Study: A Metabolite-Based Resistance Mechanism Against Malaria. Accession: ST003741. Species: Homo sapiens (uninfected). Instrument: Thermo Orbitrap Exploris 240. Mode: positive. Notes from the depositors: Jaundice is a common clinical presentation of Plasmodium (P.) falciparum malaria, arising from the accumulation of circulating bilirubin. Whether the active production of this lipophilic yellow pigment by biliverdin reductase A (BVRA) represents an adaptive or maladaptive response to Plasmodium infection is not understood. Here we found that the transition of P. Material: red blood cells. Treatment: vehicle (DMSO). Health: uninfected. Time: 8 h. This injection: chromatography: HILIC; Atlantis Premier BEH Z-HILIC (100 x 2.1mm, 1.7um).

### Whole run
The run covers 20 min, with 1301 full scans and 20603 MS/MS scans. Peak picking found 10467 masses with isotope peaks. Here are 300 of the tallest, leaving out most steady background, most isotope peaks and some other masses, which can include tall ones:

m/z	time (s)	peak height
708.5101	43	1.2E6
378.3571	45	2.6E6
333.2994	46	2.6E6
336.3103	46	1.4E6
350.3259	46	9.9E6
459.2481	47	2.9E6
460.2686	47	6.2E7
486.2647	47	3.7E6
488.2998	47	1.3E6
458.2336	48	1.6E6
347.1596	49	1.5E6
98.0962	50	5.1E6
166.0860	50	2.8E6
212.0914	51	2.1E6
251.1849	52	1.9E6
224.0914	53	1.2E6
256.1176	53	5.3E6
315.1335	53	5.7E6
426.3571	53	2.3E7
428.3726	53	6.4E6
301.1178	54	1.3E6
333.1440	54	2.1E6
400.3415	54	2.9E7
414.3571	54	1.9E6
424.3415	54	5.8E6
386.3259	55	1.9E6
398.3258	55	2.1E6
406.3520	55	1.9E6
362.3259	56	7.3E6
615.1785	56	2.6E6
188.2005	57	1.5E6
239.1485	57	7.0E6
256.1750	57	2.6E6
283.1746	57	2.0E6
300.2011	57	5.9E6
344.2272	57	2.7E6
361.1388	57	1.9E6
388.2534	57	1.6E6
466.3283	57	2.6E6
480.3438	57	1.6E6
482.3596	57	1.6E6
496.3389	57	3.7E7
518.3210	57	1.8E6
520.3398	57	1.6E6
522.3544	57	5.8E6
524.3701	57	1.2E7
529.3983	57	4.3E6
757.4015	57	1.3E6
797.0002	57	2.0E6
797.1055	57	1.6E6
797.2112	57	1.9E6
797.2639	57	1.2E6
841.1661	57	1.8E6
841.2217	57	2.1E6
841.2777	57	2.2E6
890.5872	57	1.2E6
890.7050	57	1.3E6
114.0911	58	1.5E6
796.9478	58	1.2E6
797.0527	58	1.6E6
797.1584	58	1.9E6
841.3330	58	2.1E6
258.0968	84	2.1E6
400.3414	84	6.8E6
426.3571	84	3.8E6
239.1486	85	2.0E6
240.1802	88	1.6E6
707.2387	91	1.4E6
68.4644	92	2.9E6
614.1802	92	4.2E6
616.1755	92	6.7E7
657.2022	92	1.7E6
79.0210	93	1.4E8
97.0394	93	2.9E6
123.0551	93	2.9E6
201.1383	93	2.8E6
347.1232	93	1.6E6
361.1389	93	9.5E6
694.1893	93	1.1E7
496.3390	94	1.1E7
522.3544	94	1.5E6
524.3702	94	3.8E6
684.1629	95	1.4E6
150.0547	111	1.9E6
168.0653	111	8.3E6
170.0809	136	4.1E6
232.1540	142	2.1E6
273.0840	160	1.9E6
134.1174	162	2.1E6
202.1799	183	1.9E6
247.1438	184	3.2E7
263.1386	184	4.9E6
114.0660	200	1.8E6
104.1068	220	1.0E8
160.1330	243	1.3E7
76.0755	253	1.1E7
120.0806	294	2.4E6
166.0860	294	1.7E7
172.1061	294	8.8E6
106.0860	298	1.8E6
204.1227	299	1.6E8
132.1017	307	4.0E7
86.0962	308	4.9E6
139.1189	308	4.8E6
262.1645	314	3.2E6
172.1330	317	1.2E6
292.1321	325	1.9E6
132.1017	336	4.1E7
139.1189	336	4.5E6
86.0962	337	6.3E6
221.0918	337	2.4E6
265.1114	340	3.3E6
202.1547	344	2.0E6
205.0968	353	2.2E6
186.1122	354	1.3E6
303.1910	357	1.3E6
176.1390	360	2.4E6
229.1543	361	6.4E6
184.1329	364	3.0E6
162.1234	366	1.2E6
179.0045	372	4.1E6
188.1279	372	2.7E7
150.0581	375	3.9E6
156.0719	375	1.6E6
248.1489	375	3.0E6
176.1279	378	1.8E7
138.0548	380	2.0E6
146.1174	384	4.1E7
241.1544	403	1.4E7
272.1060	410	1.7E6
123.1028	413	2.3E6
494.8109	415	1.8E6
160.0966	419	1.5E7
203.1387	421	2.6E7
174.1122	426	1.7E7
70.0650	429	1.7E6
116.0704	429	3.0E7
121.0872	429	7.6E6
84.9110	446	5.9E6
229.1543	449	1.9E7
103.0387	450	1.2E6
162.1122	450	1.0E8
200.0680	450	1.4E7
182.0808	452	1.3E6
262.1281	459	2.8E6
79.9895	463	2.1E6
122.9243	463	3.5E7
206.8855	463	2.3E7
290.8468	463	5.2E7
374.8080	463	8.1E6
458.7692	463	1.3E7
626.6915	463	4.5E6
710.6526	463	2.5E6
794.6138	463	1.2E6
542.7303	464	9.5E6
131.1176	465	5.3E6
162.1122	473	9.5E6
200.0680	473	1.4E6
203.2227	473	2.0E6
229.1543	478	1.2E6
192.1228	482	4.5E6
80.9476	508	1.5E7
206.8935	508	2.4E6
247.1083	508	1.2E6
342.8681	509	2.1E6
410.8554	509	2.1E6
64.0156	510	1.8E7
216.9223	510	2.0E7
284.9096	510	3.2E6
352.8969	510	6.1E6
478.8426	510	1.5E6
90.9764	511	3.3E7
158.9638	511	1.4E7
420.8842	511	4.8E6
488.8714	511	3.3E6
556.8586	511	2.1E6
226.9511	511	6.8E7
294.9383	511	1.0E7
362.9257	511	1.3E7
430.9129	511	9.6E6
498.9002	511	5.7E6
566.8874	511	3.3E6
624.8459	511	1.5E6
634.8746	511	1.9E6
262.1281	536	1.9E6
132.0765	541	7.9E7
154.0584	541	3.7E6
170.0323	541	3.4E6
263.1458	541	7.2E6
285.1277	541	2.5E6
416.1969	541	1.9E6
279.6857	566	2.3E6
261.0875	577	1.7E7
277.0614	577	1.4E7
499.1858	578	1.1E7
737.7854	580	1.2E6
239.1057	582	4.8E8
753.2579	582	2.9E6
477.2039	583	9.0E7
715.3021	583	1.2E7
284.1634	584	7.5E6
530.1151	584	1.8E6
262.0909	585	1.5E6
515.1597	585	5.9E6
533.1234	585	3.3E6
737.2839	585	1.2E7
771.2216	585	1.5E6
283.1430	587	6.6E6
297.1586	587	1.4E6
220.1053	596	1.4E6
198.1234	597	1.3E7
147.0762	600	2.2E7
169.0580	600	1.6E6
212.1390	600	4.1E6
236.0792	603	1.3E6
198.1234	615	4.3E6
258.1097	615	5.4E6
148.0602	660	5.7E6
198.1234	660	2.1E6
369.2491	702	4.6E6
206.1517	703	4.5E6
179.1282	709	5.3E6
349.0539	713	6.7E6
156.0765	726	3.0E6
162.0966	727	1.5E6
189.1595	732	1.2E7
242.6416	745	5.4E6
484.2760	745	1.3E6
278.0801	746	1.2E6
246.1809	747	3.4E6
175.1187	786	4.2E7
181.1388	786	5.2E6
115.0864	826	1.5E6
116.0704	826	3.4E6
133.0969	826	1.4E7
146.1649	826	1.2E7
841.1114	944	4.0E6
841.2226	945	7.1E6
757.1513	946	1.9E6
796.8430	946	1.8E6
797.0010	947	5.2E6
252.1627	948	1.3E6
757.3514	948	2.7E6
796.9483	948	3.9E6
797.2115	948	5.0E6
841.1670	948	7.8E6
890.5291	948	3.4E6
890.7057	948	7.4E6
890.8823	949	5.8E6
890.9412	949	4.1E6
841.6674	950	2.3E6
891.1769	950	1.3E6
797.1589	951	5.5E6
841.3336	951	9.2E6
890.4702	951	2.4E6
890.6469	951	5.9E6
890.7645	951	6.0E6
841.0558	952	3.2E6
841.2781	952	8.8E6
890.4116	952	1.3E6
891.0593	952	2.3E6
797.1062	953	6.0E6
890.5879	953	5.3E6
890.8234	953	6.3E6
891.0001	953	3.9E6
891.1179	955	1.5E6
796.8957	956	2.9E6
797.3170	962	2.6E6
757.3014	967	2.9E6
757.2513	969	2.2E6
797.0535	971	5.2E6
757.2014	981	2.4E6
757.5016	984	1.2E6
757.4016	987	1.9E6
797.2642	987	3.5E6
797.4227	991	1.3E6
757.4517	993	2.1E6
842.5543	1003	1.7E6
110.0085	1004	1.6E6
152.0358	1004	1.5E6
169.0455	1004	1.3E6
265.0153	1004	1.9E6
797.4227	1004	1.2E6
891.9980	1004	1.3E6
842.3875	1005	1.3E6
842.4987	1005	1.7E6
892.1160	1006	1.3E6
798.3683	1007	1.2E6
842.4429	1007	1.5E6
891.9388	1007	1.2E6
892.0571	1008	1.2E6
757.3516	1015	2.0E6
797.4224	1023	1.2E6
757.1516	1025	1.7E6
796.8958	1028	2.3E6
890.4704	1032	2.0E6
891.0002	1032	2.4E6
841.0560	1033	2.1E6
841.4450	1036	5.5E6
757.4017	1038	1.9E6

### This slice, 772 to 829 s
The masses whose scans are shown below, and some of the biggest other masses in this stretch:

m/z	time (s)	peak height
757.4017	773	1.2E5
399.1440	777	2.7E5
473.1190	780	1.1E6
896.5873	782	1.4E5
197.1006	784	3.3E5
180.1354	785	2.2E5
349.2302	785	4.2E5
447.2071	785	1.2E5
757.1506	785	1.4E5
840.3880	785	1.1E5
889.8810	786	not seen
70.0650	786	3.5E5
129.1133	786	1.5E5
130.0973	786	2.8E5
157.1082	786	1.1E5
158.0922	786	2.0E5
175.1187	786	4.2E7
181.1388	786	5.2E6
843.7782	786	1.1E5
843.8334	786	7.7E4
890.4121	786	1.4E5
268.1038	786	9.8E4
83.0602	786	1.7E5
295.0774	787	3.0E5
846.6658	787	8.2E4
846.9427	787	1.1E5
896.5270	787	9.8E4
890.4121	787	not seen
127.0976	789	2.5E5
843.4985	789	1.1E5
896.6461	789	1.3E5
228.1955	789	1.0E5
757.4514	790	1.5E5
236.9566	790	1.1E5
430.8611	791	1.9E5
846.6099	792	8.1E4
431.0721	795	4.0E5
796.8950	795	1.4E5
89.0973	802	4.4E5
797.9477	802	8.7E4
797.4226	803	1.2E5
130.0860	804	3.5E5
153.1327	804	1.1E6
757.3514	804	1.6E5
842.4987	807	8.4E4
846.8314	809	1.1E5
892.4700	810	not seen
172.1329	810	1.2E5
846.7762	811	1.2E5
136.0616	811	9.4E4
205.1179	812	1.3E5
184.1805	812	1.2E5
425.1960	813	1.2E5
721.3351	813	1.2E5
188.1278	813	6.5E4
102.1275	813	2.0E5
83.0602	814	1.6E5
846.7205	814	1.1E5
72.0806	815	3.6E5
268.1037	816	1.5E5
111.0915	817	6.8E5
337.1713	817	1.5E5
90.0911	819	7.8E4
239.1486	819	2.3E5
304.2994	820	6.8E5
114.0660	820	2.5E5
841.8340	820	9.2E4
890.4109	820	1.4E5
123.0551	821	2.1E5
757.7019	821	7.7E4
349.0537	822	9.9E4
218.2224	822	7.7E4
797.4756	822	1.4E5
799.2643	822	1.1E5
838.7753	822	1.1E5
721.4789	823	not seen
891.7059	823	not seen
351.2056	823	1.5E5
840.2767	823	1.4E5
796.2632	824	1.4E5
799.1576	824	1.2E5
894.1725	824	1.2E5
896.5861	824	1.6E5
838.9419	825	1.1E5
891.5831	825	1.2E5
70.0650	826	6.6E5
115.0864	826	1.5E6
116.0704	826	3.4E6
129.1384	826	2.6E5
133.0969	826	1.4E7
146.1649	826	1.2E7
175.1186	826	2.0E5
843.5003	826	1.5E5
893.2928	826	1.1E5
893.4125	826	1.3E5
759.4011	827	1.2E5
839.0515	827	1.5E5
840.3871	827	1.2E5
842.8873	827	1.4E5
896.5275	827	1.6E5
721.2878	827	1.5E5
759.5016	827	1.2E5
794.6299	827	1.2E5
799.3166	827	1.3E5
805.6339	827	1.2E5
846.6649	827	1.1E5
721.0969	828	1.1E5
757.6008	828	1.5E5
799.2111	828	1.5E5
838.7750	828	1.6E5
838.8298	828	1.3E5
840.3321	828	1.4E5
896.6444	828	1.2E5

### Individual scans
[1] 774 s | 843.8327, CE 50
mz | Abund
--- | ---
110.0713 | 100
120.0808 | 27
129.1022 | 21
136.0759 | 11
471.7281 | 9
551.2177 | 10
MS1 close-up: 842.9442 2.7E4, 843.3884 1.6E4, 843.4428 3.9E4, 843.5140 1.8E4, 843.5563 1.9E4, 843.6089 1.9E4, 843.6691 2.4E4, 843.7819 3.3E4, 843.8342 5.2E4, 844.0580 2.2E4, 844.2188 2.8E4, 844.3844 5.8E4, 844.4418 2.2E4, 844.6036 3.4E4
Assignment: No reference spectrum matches. Formula: undetermined. Fragments with one fitting formula: 136.0759 C8H10NO+, 129.1022 C6H13N2O+, 120.0808 C8H10N+, 110.0713 C5H8N3+. The spectrum may be mixed.

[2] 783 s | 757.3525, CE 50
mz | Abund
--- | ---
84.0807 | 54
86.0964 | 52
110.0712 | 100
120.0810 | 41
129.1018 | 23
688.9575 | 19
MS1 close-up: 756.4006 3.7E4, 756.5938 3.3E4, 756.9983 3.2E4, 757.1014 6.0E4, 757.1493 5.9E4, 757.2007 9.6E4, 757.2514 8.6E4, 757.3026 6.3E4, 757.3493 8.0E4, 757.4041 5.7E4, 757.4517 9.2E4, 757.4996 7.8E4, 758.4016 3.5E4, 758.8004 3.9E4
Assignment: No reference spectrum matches. Formula: undetermined. Fragments with one fitting formula: 129.1018 C6H13N2O+, 120.0810 C8H10N+, 110.0712 C5H8N3+, 86.0964 C5H12N+, 84.0807 C5H10N+. The spectrum may be mixed.

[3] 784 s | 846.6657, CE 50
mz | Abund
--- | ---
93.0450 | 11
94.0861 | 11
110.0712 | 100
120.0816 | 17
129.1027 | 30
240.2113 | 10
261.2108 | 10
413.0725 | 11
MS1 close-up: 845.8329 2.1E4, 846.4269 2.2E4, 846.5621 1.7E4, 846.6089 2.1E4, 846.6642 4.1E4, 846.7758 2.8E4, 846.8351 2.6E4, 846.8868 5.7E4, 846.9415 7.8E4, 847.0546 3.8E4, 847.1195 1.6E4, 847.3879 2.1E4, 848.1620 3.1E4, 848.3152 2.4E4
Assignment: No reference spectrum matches. Formula: undetermined. Fragments with one fitting formula: 110.0712 C5H8N3+, 93.0450 C5H5N2+. The spectrum may be mixed.

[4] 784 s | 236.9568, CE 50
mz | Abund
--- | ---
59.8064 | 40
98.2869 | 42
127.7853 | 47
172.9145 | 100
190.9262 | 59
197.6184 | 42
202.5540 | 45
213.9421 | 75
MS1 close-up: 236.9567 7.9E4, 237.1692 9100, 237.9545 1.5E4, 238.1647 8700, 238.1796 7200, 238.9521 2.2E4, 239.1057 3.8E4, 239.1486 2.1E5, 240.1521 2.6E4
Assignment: Reads as inorganic or metal-containing ion. Confidence 0.80.

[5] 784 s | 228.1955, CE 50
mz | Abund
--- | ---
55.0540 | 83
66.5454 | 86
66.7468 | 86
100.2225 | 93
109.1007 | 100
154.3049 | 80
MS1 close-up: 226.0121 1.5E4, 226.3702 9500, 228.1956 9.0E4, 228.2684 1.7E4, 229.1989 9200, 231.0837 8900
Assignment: Composition C13H26NO2+; not identified further. A better scan would help confirm this. Much of the strong signal is not assigned to this ion.

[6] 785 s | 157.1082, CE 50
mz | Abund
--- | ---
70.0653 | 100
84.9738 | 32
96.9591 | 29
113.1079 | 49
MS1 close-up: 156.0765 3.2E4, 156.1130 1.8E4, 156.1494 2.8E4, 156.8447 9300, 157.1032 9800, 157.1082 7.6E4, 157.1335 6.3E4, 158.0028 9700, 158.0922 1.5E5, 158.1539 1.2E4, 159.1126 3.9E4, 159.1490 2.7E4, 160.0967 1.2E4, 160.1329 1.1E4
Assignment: Composition C6H13N4O+; not identified further. The spectrum may be mixed.

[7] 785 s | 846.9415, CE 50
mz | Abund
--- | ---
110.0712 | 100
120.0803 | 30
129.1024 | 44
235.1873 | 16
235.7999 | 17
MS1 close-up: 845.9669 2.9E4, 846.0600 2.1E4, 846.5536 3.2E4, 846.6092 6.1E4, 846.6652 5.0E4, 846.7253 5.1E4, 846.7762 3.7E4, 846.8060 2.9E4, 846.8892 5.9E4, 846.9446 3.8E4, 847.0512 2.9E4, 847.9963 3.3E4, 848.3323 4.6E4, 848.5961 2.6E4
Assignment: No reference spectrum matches. Formula: undetermined. Fragments with one fitting formula: 129.1024 C6H13N2O+, 120.0803 C8H10N+, 110.0712 C5H8N3+. The spectrum may be mixed.

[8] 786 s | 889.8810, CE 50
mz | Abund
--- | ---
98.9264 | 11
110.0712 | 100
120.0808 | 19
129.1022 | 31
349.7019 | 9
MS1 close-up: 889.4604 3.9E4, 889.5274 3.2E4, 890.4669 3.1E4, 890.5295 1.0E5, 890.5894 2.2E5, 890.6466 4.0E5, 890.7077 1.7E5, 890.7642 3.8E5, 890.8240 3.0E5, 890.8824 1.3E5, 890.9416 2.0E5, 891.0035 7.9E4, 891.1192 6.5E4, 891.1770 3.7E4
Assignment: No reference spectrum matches. Formula: undetermined. Fragments with one fitting formula: 129.1022 C6H13N2O+, 120.0808 C8H10N+, 110.0712 C5H8N3+.

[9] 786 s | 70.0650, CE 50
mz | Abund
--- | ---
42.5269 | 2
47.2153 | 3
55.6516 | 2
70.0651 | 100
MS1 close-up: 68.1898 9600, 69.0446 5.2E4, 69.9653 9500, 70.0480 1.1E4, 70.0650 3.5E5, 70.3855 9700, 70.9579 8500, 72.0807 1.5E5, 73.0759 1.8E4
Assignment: Tentative composition C4H8N+. A better scan would help confirm this.

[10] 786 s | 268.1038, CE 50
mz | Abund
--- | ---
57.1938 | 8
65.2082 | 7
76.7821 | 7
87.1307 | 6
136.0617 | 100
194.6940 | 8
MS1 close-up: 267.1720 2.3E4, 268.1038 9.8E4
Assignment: Composition C10H14N5O4+; not identified further. A better scan would help confirm this. Confidence 0.97.
Possible structures for C10H13N5O4 [M+H]+ (probability):
2-(hydroxymethyl)-5-(2-imino-1H-purin-9-yl)oxolane-3,4-diol, N=c1nc2c(c[nH]1)ncn2C1OC(CO)C(O)C1O: 0.06
Adenosine, Nc1ncnc2c1ncn2C1OC(CO)C(O)C1O: 0.04
2-(6-aminopurin-9-yl)-5-methoxyoxolane-3,4-diol, COC1OC(n2cnc3c(N)ncnc32)C(O)C1O: 0.04
Nc1nncc2c1ncn2C1OC(CO)C(O)C1O: 0.03
other: 0.83

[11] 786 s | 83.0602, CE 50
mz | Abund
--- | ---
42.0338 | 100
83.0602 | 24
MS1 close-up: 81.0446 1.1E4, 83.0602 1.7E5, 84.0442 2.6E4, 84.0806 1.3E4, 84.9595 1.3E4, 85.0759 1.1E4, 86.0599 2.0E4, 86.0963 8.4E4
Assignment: Composition C4H7N2+; not identified further. A better scan would help confirm this. Confidence 0.98.

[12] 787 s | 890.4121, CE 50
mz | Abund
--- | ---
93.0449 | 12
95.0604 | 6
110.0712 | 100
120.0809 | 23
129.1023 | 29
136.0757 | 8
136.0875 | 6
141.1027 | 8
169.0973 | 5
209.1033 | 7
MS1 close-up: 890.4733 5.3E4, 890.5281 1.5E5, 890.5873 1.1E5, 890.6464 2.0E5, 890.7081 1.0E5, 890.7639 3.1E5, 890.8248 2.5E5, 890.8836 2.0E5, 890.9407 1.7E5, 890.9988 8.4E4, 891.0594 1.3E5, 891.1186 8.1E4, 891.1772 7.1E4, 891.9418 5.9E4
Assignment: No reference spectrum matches. Formula: undetermined. Fragments with one fitting formula: 136.0757 C8H10NO+, 129.1023 C6H13N2O+, 120.0809 C8H10N+, 110.0712 C5H8N3+, 93.0449 C5H5N2+.

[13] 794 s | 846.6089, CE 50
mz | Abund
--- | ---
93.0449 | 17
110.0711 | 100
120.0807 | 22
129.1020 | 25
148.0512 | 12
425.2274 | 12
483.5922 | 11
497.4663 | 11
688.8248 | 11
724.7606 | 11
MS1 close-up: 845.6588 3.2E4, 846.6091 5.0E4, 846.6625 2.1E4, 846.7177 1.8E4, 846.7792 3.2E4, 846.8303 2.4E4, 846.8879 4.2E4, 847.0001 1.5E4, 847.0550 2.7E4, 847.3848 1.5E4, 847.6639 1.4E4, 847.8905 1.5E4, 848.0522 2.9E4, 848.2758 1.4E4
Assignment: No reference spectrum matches. Formula: undetermined. Fragments with one fitting formula: 129.1020 C6H13N2O+, 120.0807 C8H10N+, 110.0711 C5H8N3+, 93.0449 C5H5N2+. The spectrum may be mixed.

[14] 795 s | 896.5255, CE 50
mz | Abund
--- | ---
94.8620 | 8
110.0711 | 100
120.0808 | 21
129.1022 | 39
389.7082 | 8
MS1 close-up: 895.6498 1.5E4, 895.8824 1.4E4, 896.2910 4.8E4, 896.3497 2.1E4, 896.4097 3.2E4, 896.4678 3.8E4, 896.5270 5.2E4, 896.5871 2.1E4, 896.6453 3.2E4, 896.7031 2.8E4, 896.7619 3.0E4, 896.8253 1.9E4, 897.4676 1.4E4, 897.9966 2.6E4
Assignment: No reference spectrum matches. Formula: undetermined. Fragments with one fitting formula: 129.1022 C6H13N2O+, 120.0808 C8H10N+, 110.0711 C5H8N3+. The spectrum may be mixed.

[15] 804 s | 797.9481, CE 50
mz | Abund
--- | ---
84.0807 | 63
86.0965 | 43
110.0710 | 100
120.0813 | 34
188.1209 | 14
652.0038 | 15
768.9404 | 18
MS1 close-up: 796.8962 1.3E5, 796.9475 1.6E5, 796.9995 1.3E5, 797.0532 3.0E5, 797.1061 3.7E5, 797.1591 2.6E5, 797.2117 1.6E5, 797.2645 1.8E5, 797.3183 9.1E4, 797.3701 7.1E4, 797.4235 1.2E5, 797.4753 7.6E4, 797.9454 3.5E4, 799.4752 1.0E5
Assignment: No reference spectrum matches. Formula: undetermined. Fragments with one fitting formula: 110.0710 C5H8N3+, 86.0965 C5H12N+, 84.0807 C5H10N+. The spectrum may be mixed.

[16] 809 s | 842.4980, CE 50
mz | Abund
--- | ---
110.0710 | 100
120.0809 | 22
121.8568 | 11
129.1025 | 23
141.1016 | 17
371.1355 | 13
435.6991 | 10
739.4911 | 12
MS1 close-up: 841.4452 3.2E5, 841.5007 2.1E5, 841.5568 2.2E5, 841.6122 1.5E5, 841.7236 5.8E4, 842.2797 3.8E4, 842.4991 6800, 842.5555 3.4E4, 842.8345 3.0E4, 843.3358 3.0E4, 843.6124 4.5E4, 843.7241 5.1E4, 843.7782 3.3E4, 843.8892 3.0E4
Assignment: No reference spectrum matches. Formula: undetermined. Fragments with one fitting formula: 129.1025 C6H13N2O+, 120.0809 C8H10N+, 110.0710 C5H8N3+. The spectrum may be mixed.

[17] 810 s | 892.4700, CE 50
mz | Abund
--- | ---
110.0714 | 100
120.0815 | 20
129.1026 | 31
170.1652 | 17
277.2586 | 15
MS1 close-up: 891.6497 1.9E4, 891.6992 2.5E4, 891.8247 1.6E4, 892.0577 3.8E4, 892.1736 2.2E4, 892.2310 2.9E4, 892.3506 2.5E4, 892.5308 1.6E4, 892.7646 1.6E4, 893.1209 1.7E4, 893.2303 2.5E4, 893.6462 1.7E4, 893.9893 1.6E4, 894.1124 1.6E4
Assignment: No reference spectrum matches. Formula: undetermined. Fragments with one fitting formula: 170.1652 C9H20N3+, 129.1026 C6H13N2O+, 110.0714 C5H8N3+.

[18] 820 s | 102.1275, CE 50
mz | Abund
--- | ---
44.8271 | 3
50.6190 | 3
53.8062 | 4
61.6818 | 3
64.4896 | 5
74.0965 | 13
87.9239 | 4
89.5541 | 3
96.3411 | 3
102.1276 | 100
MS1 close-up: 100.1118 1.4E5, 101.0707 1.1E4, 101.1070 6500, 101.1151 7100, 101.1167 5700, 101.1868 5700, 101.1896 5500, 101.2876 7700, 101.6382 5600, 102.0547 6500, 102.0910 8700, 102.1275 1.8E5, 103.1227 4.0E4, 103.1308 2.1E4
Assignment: Composition C6H16N+; not identified further. A better scan would help confirm this.

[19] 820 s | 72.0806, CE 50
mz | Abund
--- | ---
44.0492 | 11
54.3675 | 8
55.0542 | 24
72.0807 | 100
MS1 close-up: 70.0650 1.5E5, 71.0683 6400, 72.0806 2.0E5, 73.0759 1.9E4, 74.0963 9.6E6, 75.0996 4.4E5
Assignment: Ion C4H10N+, likely [M+H]+ of C4H9N; structure open. Confidence 0.88.
Possible structures (probability):
Pyrrolidine, C1CCNC1 as [M+H]+: 0.22
1-aminobutan-2-ol, CCC(O)CN as [M+H-H2O]+: 0.03
other: 0.75

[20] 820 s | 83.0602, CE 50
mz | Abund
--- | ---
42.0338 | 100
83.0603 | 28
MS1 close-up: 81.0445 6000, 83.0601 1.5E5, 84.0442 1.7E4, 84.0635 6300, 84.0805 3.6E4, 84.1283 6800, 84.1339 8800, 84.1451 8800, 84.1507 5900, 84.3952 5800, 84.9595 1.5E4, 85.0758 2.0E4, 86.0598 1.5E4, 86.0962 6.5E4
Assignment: Composition C4H7N2+; not identified further. A better scan would help confirm this. Confidence 0.98.

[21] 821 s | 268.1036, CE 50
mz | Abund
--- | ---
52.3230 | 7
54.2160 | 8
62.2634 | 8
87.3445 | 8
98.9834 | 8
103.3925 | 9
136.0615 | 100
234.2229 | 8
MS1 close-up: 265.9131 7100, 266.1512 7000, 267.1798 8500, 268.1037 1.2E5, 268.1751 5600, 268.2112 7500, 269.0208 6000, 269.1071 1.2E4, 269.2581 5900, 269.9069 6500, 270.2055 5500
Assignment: Composition C10H14N5O4+; not identified further. Confidence 0.97.
Possible structures for C10H13N5O4 [M+H]+ (probability):
2-(hydroxymethyl)-5-(2-imino-1H-purin-9-yl)oxolane-3,4-diol, N=c1nc2c(c[nH]1)ncn2C1OC(CO)C(O)C1O: 0.16
Adenosine, Nc1ncnc2c1ncn2C1OC(CO)C(O)C1O: 0.07
Nc1nncc2c1ncn2C1OC(CO)C(O)C1O: 0.05
2-(6-aminopurin-9-yl)oxane-3,4,5-triol, Nc1ncnc2c1ncn2C1OCC(O)C(O)C1O: 0.05
other: 0.67

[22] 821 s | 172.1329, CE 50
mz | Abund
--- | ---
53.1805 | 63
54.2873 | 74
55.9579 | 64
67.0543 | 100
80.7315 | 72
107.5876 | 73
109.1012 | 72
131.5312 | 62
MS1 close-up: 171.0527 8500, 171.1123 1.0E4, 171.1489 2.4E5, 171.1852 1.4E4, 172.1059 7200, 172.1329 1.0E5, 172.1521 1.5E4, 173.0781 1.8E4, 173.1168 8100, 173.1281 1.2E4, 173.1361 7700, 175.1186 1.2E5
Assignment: Composition C9H18NO2+; not identified further. Much of the strong signal is not assigned to this ion.

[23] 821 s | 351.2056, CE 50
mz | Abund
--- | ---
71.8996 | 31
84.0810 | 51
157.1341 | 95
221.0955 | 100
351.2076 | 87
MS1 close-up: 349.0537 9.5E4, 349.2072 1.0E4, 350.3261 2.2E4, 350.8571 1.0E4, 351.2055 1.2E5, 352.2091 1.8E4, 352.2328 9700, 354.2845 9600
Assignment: Tentative composition C14H29N4O6+. What was isolated is the M+2 isotope of that ion. Confidence 0.70.

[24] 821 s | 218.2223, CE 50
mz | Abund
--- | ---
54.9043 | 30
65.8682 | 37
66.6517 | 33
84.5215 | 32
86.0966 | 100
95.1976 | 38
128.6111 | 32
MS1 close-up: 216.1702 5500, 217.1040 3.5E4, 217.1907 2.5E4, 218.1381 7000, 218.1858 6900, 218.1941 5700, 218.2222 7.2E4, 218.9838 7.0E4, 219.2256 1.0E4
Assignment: Tentative composition C11H28N3O+. A better scan would help confirm this. Much of the strong signal is not assigned to this ion.

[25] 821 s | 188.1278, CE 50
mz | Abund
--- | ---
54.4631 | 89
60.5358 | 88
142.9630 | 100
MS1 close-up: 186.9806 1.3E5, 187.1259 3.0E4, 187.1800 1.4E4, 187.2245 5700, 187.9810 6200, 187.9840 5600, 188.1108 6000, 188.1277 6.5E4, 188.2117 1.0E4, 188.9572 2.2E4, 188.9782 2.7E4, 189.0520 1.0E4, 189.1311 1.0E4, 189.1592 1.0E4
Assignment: Composition C9H18NO3+; not identified further. A better scan would help confirm this. Much of the strong signal is not assigned to this ion.

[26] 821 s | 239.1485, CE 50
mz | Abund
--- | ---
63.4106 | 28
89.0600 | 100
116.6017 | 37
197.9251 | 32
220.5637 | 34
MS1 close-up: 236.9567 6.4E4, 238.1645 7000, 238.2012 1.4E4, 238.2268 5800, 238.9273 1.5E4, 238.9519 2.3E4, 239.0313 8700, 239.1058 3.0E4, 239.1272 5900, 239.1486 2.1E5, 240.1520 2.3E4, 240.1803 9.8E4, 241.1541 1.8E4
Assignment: Composition C10H23O6+; not identified further. A better scan would help confirm this.

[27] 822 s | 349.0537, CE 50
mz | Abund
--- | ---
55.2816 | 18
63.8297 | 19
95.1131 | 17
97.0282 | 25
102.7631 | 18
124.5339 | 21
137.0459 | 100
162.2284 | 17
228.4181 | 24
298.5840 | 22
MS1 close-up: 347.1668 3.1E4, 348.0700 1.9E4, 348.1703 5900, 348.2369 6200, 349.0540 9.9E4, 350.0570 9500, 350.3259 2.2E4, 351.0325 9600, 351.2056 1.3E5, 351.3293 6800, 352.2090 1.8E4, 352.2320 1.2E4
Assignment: Tentatively Inosine-5'-monophosphate, O=c1nc[nH]c2c1ncn2C1OC(COP(=O)(O)O)C(O)C1O (C10H13N4O8P, [M+H]+). Much of the strong signal is not assigned to this ion.

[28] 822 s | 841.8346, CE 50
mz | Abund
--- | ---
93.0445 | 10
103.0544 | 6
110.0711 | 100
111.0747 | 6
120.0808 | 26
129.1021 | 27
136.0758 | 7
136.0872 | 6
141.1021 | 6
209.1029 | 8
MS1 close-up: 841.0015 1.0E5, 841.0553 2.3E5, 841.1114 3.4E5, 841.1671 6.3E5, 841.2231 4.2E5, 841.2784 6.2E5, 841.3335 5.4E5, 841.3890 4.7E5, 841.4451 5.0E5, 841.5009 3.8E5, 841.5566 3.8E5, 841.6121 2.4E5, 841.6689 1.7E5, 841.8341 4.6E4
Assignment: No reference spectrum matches. Formula: undetermined. Fragments with one fitting formula: 136.0758 C8H10NO+, 129.1021 C6H13N2O+, 120.0808 C8H10N+, 110.0711 C5H8N3+, 93.0445 C5H5N2+. The spectrum may be mixed.

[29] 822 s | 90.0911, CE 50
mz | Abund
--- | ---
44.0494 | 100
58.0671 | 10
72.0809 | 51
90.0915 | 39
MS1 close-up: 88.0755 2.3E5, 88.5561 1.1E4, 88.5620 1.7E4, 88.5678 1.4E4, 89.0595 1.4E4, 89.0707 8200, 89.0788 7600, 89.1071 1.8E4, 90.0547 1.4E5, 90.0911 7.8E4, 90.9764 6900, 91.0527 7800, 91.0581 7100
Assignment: Ion C4H12NO+, likely [M+H]+ of C4H11NO; structure open. Confidence 0.85. The spectrum may be mixed.
Possible structures for C4H11NO [M+H]+ (probability):
Dimethylethanolamine, CN(C)CCO: 0.41
1-hydroxypropan-2-yl(methanidyl)azanium, [CH2-][NH2+]C(C)CO: 0.07
2-(ethylamino)ethanol, CCNCCO: 0.05
other: 0.47

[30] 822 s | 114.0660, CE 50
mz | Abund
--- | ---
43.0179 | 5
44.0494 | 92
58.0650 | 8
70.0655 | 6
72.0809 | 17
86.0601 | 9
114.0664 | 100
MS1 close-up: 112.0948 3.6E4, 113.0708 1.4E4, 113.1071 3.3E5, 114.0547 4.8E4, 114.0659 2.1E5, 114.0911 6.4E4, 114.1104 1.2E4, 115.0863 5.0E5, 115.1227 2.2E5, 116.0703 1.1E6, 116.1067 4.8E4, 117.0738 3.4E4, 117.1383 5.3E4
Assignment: Fragment formulas: 58.0650 C3H8N+, 44.0494 C2H6N+, 43.0179 C2H3O+. [M+H]+ of C4H7N3O, probably Creatinine, CN1CC(=O)NC1=N. Confidence 0.87. Likely class: Carboxylic acids and derivatives.
Possible structures for C4H7N3O [M+H]+ (probability):
Creatinine, CN1CC(=O)NC1=N: 0.87
other: 0.13

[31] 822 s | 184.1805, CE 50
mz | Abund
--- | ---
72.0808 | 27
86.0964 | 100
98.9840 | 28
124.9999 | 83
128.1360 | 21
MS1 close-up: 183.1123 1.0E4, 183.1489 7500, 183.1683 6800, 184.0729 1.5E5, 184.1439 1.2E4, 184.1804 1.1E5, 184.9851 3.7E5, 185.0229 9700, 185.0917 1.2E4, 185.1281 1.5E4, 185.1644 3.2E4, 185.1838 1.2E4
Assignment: Tentative composition C10H22N3+. The spectrum may be mixed.

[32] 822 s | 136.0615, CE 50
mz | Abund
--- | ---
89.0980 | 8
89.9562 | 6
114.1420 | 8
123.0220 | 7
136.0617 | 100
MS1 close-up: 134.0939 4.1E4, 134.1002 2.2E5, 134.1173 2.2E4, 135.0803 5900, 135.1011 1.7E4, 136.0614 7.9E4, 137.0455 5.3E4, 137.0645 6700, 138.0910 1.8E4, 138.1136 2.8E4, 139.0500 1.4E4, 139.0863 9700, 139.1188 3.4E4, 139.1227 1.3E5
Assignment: Tentative composition C5H6N5+.

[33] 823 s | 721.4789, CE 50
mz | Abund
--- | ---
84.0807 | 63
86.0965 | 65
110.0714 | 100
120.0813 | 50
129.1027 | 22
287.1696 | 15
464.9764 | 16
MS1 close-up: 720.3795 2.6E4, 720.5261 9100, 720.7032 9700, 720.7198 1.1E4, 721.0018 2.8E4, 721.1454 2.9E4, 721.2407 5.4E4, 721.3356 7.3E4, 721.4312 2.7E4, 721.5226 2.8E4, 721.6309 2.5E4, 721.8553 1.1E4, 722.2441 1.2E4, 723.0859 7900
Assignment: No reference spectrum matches. Formula: undetermined. Fragments with one fitting formula: 110.0714 C5H8N3+, 86.0965 C5H12N+, 84.0807 C5H10N+.

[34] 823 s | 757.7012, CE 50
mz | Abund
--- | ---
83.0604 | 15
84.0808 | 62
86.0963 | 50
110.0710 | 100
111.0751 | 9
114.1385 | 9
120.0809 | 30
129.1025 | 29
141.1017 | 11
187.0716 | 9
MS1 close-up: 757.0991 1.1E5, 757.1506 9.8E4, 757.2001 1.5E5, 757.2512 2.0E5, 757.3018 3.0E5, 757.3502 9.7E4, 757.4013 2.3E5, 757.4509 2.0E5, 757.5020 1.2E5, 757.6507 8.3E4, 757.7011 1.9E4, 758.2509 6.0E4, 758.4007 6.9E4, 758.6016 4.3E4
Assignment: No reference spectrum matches. Formula: undetermined. Fragments with one fitting formula: 129.1025 C6H13N2O+, 120.0809 C8H10N+, 110.0710 C5H8N3+, 86.0963 C5H12N+, 84.0808 C5H10N+. The spectrum may be mixed.

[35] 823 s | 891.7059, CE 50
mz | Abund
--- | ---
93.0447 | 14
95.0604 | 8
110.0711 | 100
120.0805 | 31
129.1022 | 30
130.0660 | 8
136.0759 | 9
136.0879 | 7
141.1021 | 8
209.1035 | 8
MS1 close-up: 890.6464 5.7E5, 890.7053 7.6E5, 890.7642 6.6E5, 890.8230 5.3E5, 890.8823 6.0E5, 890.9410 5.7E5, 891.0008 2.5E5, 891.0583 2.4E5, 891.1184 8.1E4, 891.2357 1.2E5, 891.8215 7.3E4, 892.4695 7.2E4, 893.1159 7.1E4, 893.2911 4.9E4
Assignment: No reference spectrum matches. Formula: undetermined. Fragments with one fitting formula: 136.0759 C8H10NO+, 129.1022 C6H13N2O+, 120.0805 C8H10N+, 110.0711 C5H8N3+, 93.0447 C5H5N2+.

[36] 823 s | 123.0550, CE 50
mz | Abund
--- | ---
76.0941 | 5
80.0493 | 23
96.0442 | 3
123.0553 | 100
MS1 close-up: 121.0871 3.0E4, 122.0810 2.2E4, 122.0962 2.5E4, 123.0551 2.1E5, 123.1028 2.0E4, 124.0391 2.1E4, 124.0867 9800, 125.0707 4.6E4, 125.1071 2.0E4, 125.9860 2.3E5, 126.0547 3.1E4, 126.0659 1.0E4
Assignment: Tentatively Nicotinamide, NC(=O)c1cccnc1 (C6H6N2O, [M+H]+). Confidence 0.54.
Possible structures for C6H6N2O [M+H]+ (probability):
Nicotinamide, NC(=O)c1cccnc1: 0.54
Isonicotinamide, NC(=O)c1ccncc1: 0.10
other: 0.36

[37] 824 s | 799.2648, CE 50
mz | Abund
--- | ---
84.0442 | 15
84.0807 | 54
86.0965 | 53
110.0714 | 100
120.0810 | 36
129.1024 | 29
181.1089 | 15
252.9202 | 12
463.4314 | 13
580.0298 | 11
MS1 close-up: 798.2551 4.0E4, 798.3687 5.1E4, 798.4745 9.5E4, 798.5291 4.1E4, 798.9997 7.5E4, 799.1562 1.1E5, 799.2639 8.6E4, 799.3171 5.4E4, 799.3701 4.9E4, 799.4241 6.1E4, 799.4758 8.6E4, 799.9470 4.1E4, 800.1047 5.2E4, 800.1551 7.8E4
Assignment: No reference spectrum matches. Formula: undetermined. Fragments with one fitting formula: 129.1024 C6H13N2O+, 120.0810 C8H10N+, 110.0714 C5H8N3+, 86.0965 C5H12N+, 84.0807 C5H10N+. The spectrum may be mixed.

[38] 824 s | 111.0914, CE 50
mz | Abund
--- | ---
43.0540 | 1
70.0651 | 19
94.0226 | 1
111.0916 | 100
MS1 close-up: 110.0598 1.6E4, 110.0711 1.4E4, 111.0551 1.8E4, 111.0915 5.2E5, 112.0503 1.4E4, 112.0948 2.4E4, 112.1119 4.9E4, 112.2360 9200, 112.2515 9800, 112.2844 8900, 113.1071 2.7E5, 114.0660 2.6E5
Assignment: Composition C6H11N2+; not identified further. Confidence 0.99.

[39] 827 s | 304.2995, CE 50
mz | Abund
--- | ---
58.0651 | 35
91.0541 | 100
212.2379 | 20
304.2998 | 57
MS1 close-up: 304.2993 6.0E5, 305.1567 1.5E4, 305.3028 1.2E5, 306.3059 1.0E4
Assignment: [M]+ of C21H38N: Benzododecinium, CCCCCCCCCCCC[N+](C)(C)Cc1ccccc1, or an isomer much like it. Confidence 0.97. Likely class: Benzene and substituted derivatives.

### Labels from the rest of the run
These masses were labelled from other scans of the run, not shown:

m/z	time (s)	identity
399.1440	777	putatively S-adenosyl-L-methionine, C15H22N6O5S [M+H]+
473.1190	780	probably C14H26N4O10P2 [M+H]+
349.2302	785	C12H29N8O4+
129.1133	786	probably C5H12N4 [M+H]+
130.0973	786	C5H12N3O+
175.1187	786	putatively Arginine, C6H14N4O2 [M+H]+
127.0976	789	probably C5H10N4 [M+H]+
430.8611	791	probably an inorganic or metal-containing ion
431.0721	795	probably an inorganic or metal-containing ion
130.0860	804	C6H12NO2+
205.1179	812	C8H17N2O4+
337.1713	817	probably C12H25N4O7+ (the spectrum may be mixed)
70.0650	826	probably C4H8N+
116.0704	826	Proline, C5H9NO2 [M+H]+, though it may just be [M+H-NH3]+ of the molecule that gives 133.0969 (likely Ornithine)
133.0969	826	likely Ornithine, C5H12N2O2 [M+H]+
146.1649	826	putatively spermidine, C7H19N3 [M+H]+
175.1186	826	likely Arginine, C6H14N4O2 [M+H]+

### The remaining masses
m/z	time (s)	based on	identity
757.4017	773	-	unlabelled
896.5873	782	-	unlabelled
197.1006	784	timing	probably [M+Na]+ of the molecule that gives 175.1187 (putatively Arginine)
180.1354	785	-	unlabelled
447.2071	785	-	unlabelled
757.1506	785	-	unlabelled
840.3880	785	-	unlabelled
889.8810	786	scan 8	unlabelled
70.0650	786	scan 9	tentatively C4H8N+
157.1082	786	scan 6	probably C6H13N4O+ (the spectrum may be mixed)
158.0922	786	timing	probably [M+H-NH3]+ of the molecule that gives 175.1187 (putatively Arginine)
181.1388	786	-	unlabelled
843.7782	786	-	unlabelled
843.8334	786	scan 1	unlabelled
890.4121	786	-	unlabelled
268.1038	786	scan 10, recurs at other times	probably C10H14N5O4+ (perhaps background, or a peak's tail)
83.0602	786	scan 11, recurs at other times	probably C4H7N2+ (perhaps background, or a peak's tail)
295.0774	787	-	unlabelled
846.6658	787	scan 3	unlabelled
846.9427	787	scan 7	unlabelled
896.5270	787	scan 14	unlabelled
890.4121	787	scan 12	unlabelled
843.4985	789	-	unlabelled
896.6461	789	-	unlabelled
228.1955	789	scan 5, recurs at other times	probably C13H26NO2+ (the spectrum may be mixed) (perhaps background, or a peak's tail)
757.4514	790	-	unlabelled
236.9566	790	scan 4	probably an inorganic or metal-containing ion
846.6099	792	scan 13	unlabelled
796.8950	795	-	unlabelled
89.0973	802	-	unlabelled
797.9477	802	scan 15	unlabelled
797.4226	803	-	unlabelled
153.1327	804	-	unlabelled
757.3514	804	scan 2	unlabelled
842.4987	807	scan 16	unlabelled
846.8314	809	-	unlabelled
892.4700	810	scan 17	unlabelled
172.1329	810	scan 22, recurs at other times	probably C9H18NO2+ (the spectrum may be mixed) (perhaps background, or a peak's tail)
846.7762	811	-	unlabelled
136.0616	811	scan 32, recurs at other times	tentatively C5H6N5+ (perhaps background, or a peak's tail)
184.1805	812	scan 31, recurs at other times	tentatively C10H22N3+ (the spectrum may be mixed) (perhaps background, or a peak's tail)
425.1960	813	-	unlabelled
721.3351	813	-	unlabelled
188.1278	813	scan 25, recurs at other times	probably C9H18NO3+ (the spectrum may be mixed) (perhaps background, or a peak's tail)
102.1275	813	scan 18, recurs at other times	probably C6H16N+ (perhaps background, or a peak's tail)
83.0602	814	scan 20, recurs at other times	probably C4H7N2+ (perhaps background, or a peak's tail)
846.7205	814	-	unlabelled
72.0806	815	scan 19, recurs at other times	probably C4H9N [M+H]+ (perhaps background, or a peak's tail)
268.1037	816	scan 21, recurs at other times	C10H14N5O4+ (perhaps background, or a peak's tail)
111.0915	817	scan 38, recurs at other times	C6H11N2+ (perhaps background, or a peak's tail)
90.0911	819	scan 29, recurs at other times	probably C4H11NO [M+H]+ (the spectrum may be mixed) (perhaps background, or a peak's tail)
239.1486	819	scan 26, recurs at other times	probably C10H23O6+ (perhaps background, or a peak's tail)
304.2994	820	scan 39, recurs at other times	Benzododecinium or an isomer, C21H38N [M]+, usually a lab contaminant (perhaps background, or a peak's tail)
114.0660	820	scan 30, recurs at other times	likely Creatinine, C4H7N3O [M+H]+ (perhaps background, or a peak's tail)
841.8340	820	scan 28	unlabelled
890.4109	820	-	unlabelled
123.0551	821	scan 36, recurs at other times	tentatively Nicotinamide, C6H6N2O [M+H]+ (perhaps background, or a peak's tail)
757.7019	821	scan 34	unlabelled
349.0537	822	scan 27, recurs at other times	tentatively Inosine-5'-monophosphate, C10H13N4O8P [M+H]+ (the spectrum may be mixed) (perhaps background, or a peak's tail)
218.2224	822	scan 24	tentatively C11H28N3O+ (the spectrum may be mixed)
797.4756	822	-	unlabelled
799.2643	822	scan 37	unlabelled
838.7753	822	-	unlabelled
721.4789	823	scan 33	unlabelled
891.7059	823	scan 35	unlabelled
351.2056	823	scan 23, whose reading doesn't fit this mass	unlabelled
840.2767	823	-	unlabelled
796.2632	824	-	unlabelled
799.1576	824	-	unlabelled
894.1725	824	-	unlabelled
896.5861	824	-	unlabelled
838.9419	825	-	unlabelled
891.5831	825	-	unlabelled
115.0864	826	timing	probably [M+H-H2O]+ of the molecule that gives 133.0969 (likely Ornithine)
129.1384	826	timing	probably [M+H-NH3]+ of the molecule that gives 146.1649 (putatively spermidine)
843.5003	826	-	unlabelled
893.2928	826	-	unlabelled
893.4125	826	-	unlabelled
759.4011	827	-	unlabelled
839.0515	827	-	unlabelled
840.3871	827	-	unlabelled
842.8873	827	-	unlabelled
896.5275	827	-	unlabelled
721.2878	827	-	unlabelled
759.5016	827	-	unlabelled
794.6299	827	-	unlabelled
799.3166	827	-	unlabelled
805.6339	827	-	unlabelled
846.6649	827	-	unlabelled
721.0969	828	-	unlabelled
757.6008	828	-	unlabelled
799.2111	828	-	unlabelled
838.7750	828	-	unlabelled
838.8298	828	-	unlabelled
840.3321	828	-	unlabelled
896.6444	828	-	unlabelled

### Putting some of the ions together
- At 786 s, 3 masses probably come from one molecule, putatively Arginine (C6H14N4O2): 175.1187 [M+H]+, 197.1006 [M+Na]+ and 158.0922 [M+H-NH3]+.
- At 826 s, 2 masses probably come from one molecule, likely Ornithine (C5H12N2O2): 133.0969 [M+H]+ and 115.0864 [M+H-H2O]+.
- At 826 s, 2 masses probably come from one molecule, putatively spermidine (C7H19N3): 146.1649 [M+H]+ and 129.1384 [M+H-NH3]+.